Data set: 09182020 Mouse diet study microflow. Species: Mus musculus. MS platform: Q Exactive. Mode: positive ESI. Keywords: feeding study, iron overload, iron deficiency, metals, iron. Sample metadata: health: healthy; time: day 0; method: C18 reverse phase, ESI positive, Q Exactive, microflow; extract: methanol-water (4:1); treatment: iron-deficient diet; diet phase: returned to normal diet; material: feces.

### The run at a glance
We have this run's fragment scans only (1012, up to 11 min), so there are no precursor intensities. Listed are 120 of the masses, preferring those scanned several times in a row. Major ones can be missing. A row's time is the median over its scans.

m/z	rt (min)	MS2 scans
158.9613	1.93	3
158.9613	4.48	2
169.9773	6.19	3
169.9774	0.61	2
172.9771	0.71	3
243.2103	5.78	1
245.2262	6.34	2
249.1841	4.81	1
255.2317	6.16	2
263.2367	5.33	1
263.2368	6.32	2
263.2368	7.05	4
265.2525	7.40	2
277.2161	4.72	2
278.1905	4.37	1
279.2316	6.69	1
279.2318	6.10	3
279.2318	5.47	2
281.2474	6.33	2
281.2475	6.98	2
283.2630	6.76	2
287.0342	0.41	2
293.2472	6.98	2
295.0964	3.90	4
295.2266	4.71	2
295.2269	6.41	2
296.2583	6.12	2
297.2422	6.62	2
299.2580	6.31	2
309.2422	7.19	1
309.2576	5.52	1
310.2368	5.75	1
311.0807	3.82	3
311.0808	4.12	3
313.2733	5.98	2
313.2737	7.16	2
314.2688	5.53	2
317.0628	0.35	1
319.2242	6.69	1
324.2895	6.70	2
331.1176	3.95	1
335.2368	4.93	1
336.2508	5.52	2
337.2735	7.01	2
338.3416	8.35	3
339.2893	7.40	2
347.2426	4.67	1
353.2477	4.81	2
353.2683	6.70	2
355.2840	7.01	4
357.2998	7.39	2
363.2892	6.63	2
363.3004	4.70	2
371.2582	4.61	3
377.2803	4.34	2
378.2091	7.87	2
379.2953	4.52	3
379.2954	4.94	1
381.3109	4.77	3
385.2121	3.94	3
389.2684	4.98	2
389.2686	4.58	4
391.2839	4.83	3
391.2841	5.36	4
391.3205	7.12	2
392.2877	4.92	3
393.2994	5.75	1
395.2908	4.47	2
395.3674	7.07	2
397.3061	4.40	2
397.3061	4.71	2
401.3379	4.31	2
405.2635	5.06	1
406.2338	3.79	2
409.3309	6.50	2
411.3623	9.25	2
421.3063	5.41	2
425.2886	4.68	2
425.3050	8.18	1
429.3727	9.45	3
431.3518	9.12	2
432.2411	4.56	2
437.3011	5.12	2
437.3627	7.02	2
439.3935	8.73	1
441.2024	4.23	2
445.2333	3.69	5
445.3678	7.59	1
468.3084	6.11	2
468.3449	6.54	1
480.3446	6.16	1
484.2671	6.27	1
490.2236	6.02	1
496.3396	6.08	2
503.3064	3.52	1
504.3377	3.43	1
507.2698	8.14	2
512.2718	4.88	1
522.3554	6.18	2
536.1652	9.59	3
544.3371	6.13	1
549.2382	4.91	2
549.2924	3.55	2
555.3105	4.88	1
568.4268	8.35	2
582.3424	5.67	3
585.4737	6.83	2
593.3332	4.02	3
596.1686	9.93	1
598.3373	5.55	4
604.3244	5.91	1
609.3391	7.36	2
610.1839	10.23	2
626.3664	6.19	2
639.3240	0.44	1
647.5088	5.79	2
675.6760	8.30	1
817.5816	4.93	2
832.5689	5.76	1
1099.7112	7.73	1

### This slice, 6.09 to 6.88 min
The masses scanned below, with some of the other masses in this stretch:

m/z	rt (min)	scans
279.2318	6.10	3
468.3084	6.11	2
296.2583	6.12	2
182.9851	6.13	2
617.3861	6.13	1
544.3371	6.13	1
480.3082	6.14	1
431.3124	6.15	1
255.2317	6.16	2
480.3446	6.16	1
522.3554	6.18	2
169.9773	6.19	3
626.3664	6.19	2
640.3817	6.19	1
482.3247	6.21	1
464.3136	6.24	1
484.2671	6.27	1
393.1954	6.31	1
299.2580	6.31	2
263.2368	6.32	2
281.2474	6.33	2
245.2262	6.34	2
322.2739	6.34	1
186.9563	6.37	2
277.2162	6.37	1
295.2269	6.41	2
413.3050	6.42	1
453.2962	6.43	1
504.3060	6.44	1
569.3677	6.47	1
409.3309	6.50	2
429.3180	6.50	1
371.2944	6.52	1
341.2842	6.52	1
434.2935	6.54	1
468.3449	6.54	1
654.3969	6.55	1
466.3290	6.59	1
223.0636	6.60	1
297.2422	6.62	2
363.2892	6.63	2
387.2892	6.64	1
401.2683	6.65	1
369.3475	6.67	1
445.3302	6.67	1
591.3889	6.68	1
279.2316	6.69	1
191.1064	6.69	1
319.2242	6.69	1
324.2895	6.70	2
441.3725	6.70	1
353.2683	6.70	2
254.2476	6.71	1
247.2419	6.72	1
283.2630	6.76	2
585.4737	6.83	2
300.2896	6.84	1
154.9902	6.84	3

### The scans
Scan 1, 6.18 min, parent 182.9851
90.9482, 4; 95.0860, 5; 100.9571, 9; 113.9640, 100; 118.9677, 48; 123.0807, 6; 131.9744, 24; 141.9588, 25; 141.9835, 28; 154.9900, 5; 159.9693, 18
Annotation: Likely inorganic or metal-containing ion. (p = 0.80)

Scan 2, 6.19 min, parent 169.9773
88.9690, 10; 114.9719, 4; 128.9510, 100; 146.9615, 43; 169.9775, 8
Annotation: Likely inorganic or metal-containing ion. (p = 0.80)

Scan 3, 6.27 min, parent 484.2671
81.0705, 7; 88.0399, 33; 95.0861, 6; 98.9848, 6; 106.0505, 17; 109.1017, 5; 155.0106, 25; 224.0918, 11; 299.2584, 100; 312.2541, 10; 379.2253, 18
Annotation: A weak lead: LPS 15:0, C21H42NO9P, [M+H]+. (p = 0.65).
Assigned peaks:
  379.2253: C18H36O6P+
  312.2541: C18H34NO3+
  299.2584: C18H35O3+
  224.0918: C11H14NO4+
  155.0106: C3H8O5P+
  109.1017: C8H13+
  106.0505: C3H8NO3+
  98.9848: H4O4P+
  95.0861: C7H11+
  88.0399: C3H6NO2+
  81.0705: C6H9+

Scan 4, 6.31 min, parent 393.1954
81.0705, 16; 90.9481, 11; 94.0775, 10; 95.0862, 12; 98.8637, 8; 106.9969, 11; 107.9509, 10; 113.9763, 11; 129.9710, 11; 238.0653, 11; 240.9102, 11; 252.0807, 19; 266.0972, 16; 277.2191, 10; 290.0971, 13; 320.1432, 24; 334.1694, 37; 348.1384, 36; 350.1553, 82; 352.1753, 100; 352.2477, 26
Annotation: Precursor loses C2H7N to 348.1384. Fragments with one fitting formula: 95.0862 C7H11+, 81.0705 C6H9+.

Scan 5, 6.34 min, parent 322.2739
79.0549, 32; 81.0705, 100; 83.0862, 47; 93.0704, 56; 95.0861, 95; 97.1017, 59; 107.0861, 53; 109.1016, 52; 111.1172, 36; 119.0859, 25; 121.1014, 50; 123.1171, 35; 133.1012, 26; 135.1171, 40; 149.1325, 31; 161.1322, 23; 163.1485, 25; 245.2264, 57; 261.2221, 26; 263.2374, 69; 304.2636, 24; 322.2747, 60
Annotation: A weak lead: NAE 18:3, C20H35NO2, [M+H]+. (p = 0.57).
Assigned peaks:
  322.2747: precursor
  304.2636: C20H34NO+
  263.2374: C18H31O+
  261.2221: C18H29O+
  245.2264: C18H29+
  163.1485: C12H19+
  161.1322: C12H17+
  149.1325: C11H17+
  135.1171: C10H15+
  133.1012: C10H13+
  123.1171: C9H15+
  119.0859: C9H11+
  111.1172: C8H15+
  109.1016: C8H13+
  107.0861: C8H11+
  97.1017: C7H13+
  95.0861: C7H11+
  93.0704: C7H9+
  83.0862: C6H11+
  81.0705: C6H9+
  79.0549: C6H7+

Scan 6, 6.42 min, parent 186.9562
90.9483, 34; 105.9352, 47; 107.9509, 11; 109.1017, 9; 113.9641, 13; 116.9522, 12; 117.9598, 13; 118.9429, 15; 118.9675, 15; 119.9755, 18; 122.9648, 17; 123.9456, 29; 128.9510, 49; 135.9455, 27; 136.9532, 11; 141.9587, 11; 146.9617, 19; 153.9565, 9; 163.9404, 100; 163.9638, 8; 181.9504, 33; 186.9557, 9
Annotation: Likely inorganic or metal-containing ion. (p = 0.80)

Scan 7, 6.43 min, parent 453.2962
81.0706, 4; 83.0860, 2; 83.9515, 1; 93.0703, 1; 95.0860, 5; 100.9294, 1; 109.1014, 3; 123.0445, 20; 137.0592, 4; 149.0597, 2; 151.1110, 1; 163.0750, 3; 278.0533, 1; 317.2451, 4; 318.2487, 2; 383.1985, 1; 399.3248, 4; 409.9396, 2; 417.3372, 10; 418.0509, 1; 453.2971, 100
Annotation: Fragments with one fitting formula: 123.0445 C7H7O2+, 109.1014 C8H13+, 95.0860 C7H11+, 93.0703 C7H9+, 83.0860 C6H11+, 81.0706 C6H9+.

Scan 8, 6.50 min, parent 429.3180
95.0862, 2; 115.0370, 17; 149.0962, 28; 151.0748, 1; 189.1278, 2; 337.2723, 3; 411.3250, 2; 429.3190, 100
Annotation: C22H46NaO6+; most likely C22H46O6 as [M+Na]+. No structure assigned. (p = 0.73).
Assigned peaks:
  429.3190: precursor
  337.2723: C19H38NaO3+
  189.1278: C13H17O+
  151.0748: C9H11O2+
  149.0962: C10H13O+
  115.0370: C3H8NaO3+
  95.0862: C7H11+

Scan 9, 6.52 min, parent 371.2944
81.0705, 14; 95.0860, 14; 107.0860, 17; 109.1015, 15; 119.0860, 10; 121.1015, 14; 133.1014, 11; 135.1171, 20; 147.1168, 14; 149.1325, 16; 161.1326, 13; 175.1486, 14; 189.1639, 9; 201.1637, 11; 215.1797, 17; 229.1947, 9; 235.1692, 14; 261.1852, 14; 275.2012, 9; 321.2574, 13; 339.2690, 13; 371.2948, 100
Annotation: Likely Methyl Deoxycholate, COC(=O)CCC(C)C1CCC2C3CCC4CC(O)CCC4(C)C3CC(O)C12C or a close isomer (C25H42O4, [M+H-2H2O]+). (p = 0.84). Likely class: Steroids and steroid derivatives.
Assigned peaks:
  371.2948: precursor
  339.2690: C24H35O+
  321.2574: C24H33+
  275.2012: C18H27O2+
  261.1852: C17H25O2+
  235.1692: C15H23O2+
  229.1947: C17H25+
  215.1797: C16H23+
  201.1637: C15H21+
  189.1639: C14H21+
  175.1486: C13H19+
  161.1326: C12H17+
  149.1325: C11H17+
  147.1168: C11H15+
  135.1171: C10H15+
  133.1014: C10H13+
  119.0860: C9H11+
  109.1015: C8H13+
  107.0860: C8H11+
  95.0860: C7H11+
  81.0705: C6H9+
Candidates, with the chance of each:
  Methyl Deoxycholate, COC(=O)CCC(C)C1CCC2C3CCC4CC(O)CCC4(C)C3CC(O)C12C as [M+H-2H2O]+, p=48%
  COC(=O)CCC(C)C1CCC2C3C(O)CC4CC(O)CCC4(C)C3CCC12C as [M+H-2H2O]+, p=6%
  COC(=O)CCC(C)C1CCC2C3CCC4C=CCCC4(C)C3CC(O)C12C as [M+H-H2O]+, p=5%
  COC(=O)CCC(C)C1CCC2C3CCC4CC(O)CCC4(C)C3C(O)CC12C as [M+H-2H2O]+, p=5%
  CC(CCC(=O)O)C1(C)CCC2C3C(O)CC4CC(O)CCC4(C)C3CCC21C as [M+H-2H2O]+, p=3%
  something else, p=33%

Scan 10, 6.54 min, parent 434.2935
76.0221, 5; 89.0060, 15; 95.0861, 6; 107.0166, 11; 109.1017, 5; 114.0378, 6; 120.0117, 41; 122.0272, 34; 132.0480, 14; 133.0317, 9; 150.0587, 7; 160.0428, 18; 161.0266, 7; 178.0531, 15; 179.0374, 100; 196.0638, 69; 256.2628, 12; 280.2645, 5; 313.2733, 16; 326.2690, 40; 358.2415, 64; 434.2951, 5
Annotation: Tentatively CCCCCCCCCCCCCCCC(=O)NC(CSCC(O)CO)C(=O)O or a related isomer (C22H43NO5S, [M+H]+). (p = 0.50). Likely class: Carboxylic acids and derivatives.
Assigned peaks:
  434.2951: precursor
  358.2415: C19H36NO3S+
  326.2690: C19H36NO3+
  280.2645: C18H34NO+
  196.0638: C6H14NO4S+
  179.0374: C6H11O4S+
  178.0531: C6H12NO3S+
  161.0266: C6H9O3S+
  160.0428: C6H10NO2S+
  150.0587: C5H12NO2S+
  133.0317: C5H9O2S+
  132.0480: C5H10NOS+
  122.0272: C3H8NO2S+
  120.0117: C3H6NO2S+
  114.0378: C5H8NS+
  109.1017: C8H13+
  107.0166: C3H7O2S+
  95.0861: C7H11+
  89.0060: C3H5OS+
  76.0221: C2H6NS+

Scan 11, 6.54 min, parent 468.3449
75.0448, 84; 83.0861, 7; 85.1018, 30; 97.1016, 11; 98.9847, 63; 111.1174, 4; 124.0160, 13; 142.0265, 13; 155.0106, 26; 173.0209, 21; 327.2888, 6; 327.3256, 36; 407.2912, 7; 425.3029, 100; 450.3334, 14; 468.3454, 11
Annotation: Ion formula C23H51NO6P+; adduct and structure open. (p = 1.00). Likely class: Glycerophospholipids.
Assigned peaks:
  468.3454: precursor
  425.3029: C21H46O6P+
  327.3256: C21H43O2+
  173.0209: C3H10O6P+
  155.0106: C3H8O5P+
  142.0265: C2H9NO4P+
  124.0160: C2H7NO3P+
  111.1174: C8H15+
  98.9847: H4O4P+
  97.1016: C7H13+
  85.1018: C6H13+
  83.0861: C6H11+
  75.0448: C3H7O2+

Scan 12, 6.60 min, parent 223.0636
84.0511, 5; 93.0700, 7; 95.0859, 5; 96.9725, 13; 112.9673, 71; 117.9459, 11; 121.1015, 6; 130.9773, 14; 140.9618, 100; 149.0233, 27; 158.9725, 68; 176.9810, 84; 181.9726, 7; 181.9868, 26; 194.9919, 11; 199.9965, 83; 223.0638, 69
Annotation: Fragments with one fitting formula: 95.0859 C7H11+, 93.0700 C7H9+.

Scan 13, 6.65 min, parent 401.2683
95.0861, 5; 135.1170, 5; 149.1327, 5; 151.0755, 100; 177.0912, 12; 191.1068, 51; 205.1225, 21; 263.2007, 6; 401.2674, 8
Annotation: Tentatively 11'-carboxy-gamma-tocotrienol, CC(=CCCC1(C)CCc2cc(O)c(C)c(C)c2O1)CCC=C(C)CCC(=O)O (C25H36O4, [M+H]+). (p = 0.58). Likely class: Prenol lipids.
Assigned peaks:
  401.2674: precursor
  263.2007: C17H27O2+
  205.1225: C13H17O2+
  191.1068: C12H15O2+
  177.0912: C11H13O2+
  151.0755: C9H11O2+
  149.1327: C11H17+
  135.1170: C10H15+
  95.0861: C7H11+
Candidates for C25H36O4 [M+H]+, with the chance of each:
  11'-carboxy-gamma-tocotrienol, CC(=CCCC1(C)CCc2cc(O)c(C)c(C)c2O1)CCC=C(C)CCC(=O)O, p=58%
  something else, p=42%

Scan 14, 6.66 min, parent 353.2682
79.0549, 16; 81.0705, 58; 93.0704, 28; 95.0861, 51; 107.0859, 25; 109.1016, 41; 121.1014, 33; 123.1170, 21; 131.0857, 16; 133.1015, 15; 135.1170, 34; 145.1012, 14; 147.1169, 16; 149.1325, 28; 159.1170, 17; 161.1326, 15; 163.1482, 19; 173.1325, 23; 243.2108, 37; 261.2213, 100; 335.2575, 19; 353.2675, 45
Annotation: A weak lead: MG 18:3, C21H36O4, [M+H]+. (p = 0.57).
Assigned peaks:
  353.2675: precursor
  261.2213: C18H29O+
  243.2108: C18H27+
  173.1325: C13H17+
  163.1482: C12H19+
  161.1326: C12H17+
  159.1170: C12H15+
  149.1325: C11H17+
  147.1169: C11H15+
  145.1012: C11H13+
  135.1170: C10H15+
  133.1015: C10H13+
  131.0857: C10H11+
  123.1170: C9H15+
  109.1016: C8H13+
  107.0859: C8H11+
  95.0861: C7H11+
  93.0704: C7H9+
  81.0705: C6H9+
  79.0549: C6H7+

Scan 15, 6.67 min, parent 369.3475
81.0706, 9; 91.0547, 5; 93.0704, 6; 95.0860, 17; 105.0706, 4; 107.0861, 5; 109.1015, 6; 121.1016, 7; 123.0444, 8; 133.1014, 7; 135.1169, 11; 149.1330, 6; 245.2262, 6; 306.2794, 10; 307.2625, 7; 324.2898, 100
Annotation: Ion formula C22H45N2O2+; adduct and structure open. (p = 0.99).
Assigned peaks:
  324.2898: C20H38NO2+
  306.2794: C20H36NO+
  149.1330: C11H17+
  135.1169: C10H15+
  133.1014: C10H13+
  123.0444: C7H7O2+
  109.1015: C8H13+
  107.0861: C8H11+
  105.0706: C8H9+
  95.0860: C7H11+
  93.0704: C7H9+
  91.0547: C7H7+
  81.0706: C6H9+

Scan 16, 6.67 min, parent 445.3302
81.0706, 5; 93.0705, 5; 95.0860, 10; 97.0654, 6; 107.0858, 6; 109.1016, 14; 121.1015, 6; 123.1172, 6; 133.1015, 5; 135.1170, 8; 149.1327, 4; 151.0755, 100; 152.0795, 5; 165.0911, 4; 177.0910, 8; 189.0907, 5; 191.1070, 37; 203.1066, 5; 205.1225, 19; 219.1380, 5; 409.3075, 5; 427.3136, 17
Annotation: C28H45O4+; most likely C28H44O4 as [M+H]+. No structure assigned. (p = 0.89). Likely class: Prenol lipids.
Assigned peaks:
  219.1380: C14H19O2+
  205.1225: C13H17O2+
  203.1066: C13H15O2+
  191.1070: C12H15O2+
  189.0907: C12H13O2+
  177.0910: C11H13O2+
  165.0911: C10H13O2+
  151.0755: C9H11O2+
  149.1327: C11H17+
  135.1170: C10H15+
  133.1015: C10H13+
  123.1172: C9H15+
  109.1016: C8H13+
  107.0858: C8H11+
  97.0654: C6H9O+
  95.0860: C7H11+
  93.0705: C7H9+
  81.0706: C6H9+

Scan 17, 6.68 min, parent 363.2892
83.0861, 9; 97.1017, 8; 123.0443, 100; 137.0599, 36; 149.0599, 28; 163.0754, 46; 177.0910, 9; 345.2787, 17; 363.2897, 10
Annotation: Ion formula C23H39O3+; adduct and structure open. (p = 0.99).
Assigned peaks:
  363.2897: precursor
  345.2787: C23H37O2+
  177.0910: C11H13O2+
  163.0754: C10H11O2+
  149.0599: C9H9O2+
  137.0599: C8H9O2+
  123.0443: C7H7O2+
  97.1017: C7H13+
  83.0861: C6H11+

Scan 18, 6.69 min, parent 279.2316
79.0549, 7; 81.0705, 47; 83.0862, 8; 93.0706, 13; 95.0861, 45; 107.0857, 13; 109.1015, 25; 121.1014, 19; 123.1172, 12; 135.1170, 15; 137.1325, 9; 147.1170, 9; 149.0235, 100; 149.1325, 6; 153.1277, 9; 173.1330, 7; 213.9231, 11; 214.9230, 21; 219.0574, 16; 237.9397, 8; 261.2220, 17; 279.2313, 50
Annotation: Ion formula C18H31O2+; adduct and structure open. (p = 1.00). Likely class: Fatty Acyls.
Assigned peaks:
  279.2313: precursor
  261.2220: C18H29O+
  153.1277: C10H17O+
  149.1325: C11H17+
  147.1170: C11H15+
  137.1325: C10H17+
  135.1170: C10H15+
  123.1172: C9H15+
  109.1015: C8H13+
  107.0857: C8H11+
  95.0861: C7H11+
  93.0706: C7H9+
  83.0862: C6H11+
  81.0705: C6H9+
  79.0549: C6H7+

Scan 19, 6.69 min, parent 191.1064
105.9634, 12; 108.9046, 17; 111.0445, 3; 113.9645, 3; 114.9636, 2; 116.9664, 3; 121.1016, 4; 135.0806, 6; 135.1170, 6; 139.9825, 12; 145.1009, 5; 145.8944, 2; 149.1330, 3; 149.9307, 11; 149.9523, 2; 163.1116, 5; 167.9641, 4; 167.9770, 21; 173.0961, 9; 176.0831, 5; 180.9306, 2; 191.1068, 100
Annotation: Tentative composition C12H15O2+. Possibly formed in the source.

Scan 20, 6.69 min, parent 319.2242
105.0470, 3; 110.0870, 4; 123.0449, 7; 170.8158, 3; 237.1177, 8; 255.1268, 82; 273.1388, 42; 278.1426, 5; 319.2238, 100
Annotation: Ion formula C18H32NaO3+; adduct and structure open. This ion alone may not settle the call. Much of the strong signal is not assigned to this ion.

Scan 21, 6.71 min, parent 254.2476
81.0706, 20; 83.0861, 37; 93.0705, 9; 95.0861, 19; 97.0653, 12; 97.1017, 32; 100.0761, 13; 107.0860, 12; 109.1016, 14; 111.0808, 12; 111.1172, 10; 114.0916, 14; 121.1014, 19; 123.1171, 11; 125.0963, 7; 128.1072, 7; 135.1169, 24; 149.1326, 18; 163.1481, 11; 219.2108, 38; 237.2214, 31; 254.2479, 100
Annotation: C16H32NO+; most likely C16H31NO as [M+H]+. No structure assigned. (p = 0.73). Likely class: Fatty Acyls.
Assigned peaks:
  254.2479: precursor
  237.2214: C16H29O+
  219.2108: C16H27+
  135.1169: C10H15+
  128.1072: C7H14NO+
  125.0963: C8H13O+
  123.1171: C9H15+
  114.0916: C6H12NO+
  111.1172: C8H15+
  111.0808: C7H11O+
  109.1016: C8H13+
  107.0860: C8H11+
  100.0761: C5H10NO+
  97.1017: C7H13+
  97.0653: C6H9O+
  95.0861: C7H11+
  93.0705: C7H9+
  83.0861: C6H11+
  81.0706: C6H9+

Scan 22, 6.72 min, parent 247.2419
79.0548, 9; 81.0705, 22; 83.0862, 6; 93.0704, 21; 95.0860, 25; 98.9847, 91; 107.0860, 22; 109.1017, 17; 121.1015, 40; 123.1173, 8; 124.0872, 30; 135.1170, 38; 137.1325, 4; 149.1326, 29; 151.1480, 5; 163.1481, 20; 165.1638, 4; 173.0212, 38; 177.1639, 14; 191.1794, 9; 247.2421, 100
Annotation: Ion formula C18H31+; adduct and structure open. (p = 0.94).
Assigned peaks:
  247.2421: precursor
  191.1794: C14H23+
  177.1639: C13H21+
  165.1638: C12H21+
  163.1481: C12H19+
  151.1480: C11H19+
  149.1326: C11H17+
  137.1325: C10H17+
  135.1170: C10H15+
  123.1173: C9H15+
  109.1017: C8H13+
  107.0860: C8H11+
  95.0860: C7H11+
  93.0704: C7H9+
  83.0862: C6H11+
  81.0705: C6H9+
  79.0548: C6H7+
Candidates for C18H32O [M+H-H2O]+, with the chance of each:
  octadeca-7,9,12-trien-6-ol, CCCCCC=CCC=CC=CC(O)CCCCC, p=14%
  something else, p=86%

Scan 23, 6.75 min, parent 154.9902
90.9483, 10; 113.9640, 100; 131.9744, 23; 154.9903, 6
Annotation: Likely inorganic or metal-containing ion. (p = 0.80)

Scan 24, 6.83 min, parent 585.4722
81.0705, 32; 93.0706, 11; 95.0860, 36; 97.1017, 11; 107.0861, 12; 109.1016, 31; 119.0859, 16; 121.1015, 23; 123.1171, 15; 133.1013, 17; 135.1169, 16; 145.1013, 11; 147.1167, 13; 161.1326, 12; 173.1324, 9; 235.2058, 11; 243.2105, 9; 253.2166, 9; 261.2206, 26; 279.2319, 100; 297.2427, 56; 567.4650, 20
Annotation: Tentative composition C34H65O7+.
Assigned peaks:
  567.4650: C34H63O6+
  297.2427: C18H33O3+
  279.2319: C18H31O2+
  253.2166: C16H29O2+
  243.2105: C18H27+
  235.2058: C16H27O+
  173.1324: C13H17+
  161.1326: C12H17+
  147.1167: C11H15+
  145.1013: C11H13+
  135.1169: C10H15+
  133.1013: C10H13+
  123.1171: C9H15+
  119.0859: C9H11+
  109.1016: C8H13+
  107.0861: C8H11+
  97.1017: C7H13+
  95.0860: C7H11+
  93.0706: C7H9+
  81.0705: C6H9+

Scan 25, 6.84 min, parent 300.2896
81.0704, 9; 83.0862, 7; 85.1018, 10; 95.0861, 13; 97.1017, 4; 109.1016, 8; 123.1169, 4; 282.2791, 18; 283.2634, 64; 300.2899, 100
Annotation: Likely Palmitoylethanolamide, CCCCCCCCCCCCCCCC(=O)NCCO or a close isomer (C18H37NO2, [M+H]+). (p = 0.76). Likely class: Organonitrogen compounds.
Assigned peaks:
  300.2899: precursor
  283.2634: C18H35O2+
  282.2791: C18H36NO+
  123.1169: C9H15+
  109.1016: C8H13+
  97.1017: C7H13+
  95.0861: C7H11+
  85.1018: C6H13+
  83.0862: C6H11+
  81.0704: C6H9+

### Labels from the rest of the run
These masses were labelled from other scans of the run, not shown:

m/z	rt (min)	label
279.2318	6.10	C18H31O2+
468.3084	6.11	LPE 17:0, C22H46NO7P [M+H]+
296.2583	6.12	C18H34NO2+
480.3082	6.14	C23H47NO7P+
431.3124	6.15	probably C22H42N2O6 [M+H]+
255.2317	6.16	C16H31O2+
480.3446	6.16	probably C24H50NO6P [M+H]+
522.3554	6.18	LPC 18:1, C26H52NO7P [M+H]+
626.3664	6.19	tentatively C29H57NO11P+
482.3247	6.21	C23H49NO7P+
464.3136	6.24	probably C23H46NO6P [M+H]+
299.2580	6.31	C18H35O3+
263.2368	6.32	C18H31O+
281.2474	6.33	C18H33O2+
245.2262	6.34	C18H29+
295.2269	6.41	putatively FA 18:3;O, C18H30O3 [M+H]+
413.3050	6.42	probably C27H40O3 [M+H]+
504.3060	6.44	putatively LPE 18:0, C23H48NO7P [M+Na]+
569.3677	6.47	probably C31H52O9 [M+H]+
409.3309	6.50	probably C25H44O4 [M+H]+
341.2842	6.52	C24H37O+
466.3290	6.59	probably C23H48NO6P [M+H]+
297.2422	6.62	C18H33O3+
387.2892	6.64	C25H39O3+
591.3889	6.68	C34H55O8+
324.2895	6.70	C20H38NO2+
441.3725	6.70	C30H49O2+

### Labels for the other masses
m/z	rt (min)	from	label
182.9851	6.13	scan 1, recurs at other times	probably an inorganic or metal-containing ion (perhaps background, or a peak's tail)
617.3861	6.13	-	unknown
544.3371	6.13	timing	probably [M+Na]+ of the molecule that gives 522.3554 (LPC 18:1)
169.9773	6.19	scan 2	probably an inorganic or metal-containing ion
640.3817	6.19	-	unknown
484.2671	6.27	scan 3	tentatively LPS 15:0, C21H42NO9P [M+H]+
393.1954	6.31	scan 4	unknown
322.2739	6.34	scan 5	tentatively NAE 18:3, C20H35NO2 [M+H]+
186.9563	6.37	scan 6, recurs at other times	probably an inorganic or metal-containing ion (perhaps background, or a peak's tail)
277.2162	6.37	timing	probably [M+H-H2O]+ of the molecule that gives 295.2269 (putatively FA 18:3;O)
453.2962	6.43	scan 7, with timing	probably [M+2Na-H]+ of the molecule that gives 409.3309 (C25H44O4)
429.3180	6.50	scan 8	probably C22H46O6 [M+Na]+
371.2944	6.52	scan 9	likely Methyl Deoxycholate or an isomer, C25H42O4 [M+H-2H2O]+
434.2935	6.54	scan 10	tentatively CCCCCCCCCCCCCCCC(=O)NC(CSCC(O)CO)C(=O)O or an isomer, C22H43NO5S [M+H]+
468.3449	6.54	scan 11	C23H51NO6P+
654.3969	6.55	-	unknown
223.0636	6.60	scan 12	unknown
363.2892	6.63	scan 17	C23H39O3+
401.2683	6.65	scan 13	tentatively 11'-carboxy-gamma-tocotrienol, C25H36O4 [M+H]+
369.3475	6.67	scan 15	C22H45N2O2+
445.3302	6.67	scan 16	probably C28H44O4 [M+H]+
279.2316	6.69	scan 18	C18H31O2+
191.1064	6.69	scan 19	tentatively C12H15O2+
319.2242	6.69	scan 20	probably C18H32NaO3+ (the spectrum may be mixed)
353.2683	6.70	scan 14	tentatively MG 18:3, C21H36O4 [M+H]+
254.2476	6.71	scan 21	probably C16H31NO [M+H]+
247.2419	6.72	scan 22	C18H31+
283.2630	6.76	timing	probably [M+H-NH3]+ of the molecule that gives 300.2896 (likely Palmitoylethanolamide or an isomer)
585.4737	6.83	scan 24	tentatively C34H65O7+
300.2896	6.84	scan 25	likely Palmitoylethanolamide or an isomer, C18H37NO2 [M+H]+
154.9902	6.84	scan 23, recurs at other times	probably an inorganic or metal-containing ion (perhaps background, or a peak's tail)

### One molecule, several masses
- At 6.18 min, 2 masses probably come from one molecule, LPC 18:1 (C26H52NO7P): 522.3554 [M+H]+ and 544.3371 [M+Na]+.
- At 6.41 min, 2 masses probably come from one molecule, putatively FA 18:3;O (C18H30O3): 295.2269 [M+H]+ and 277.2162 [M+H-H2O]+.
- At 6.50 min, 2 masses probably come from one molecule, C25H44O4: 409.3309 [M+H]+ and 453.2962 [M+2Na-H]+.
- At 6.84 min, 2 masses probably come from one molecule, likely Palmitoylethanolamide or an isomer (C18H37NO2): 300.2896 [M+H]+ and 283.2630 [M+H-NH3]+.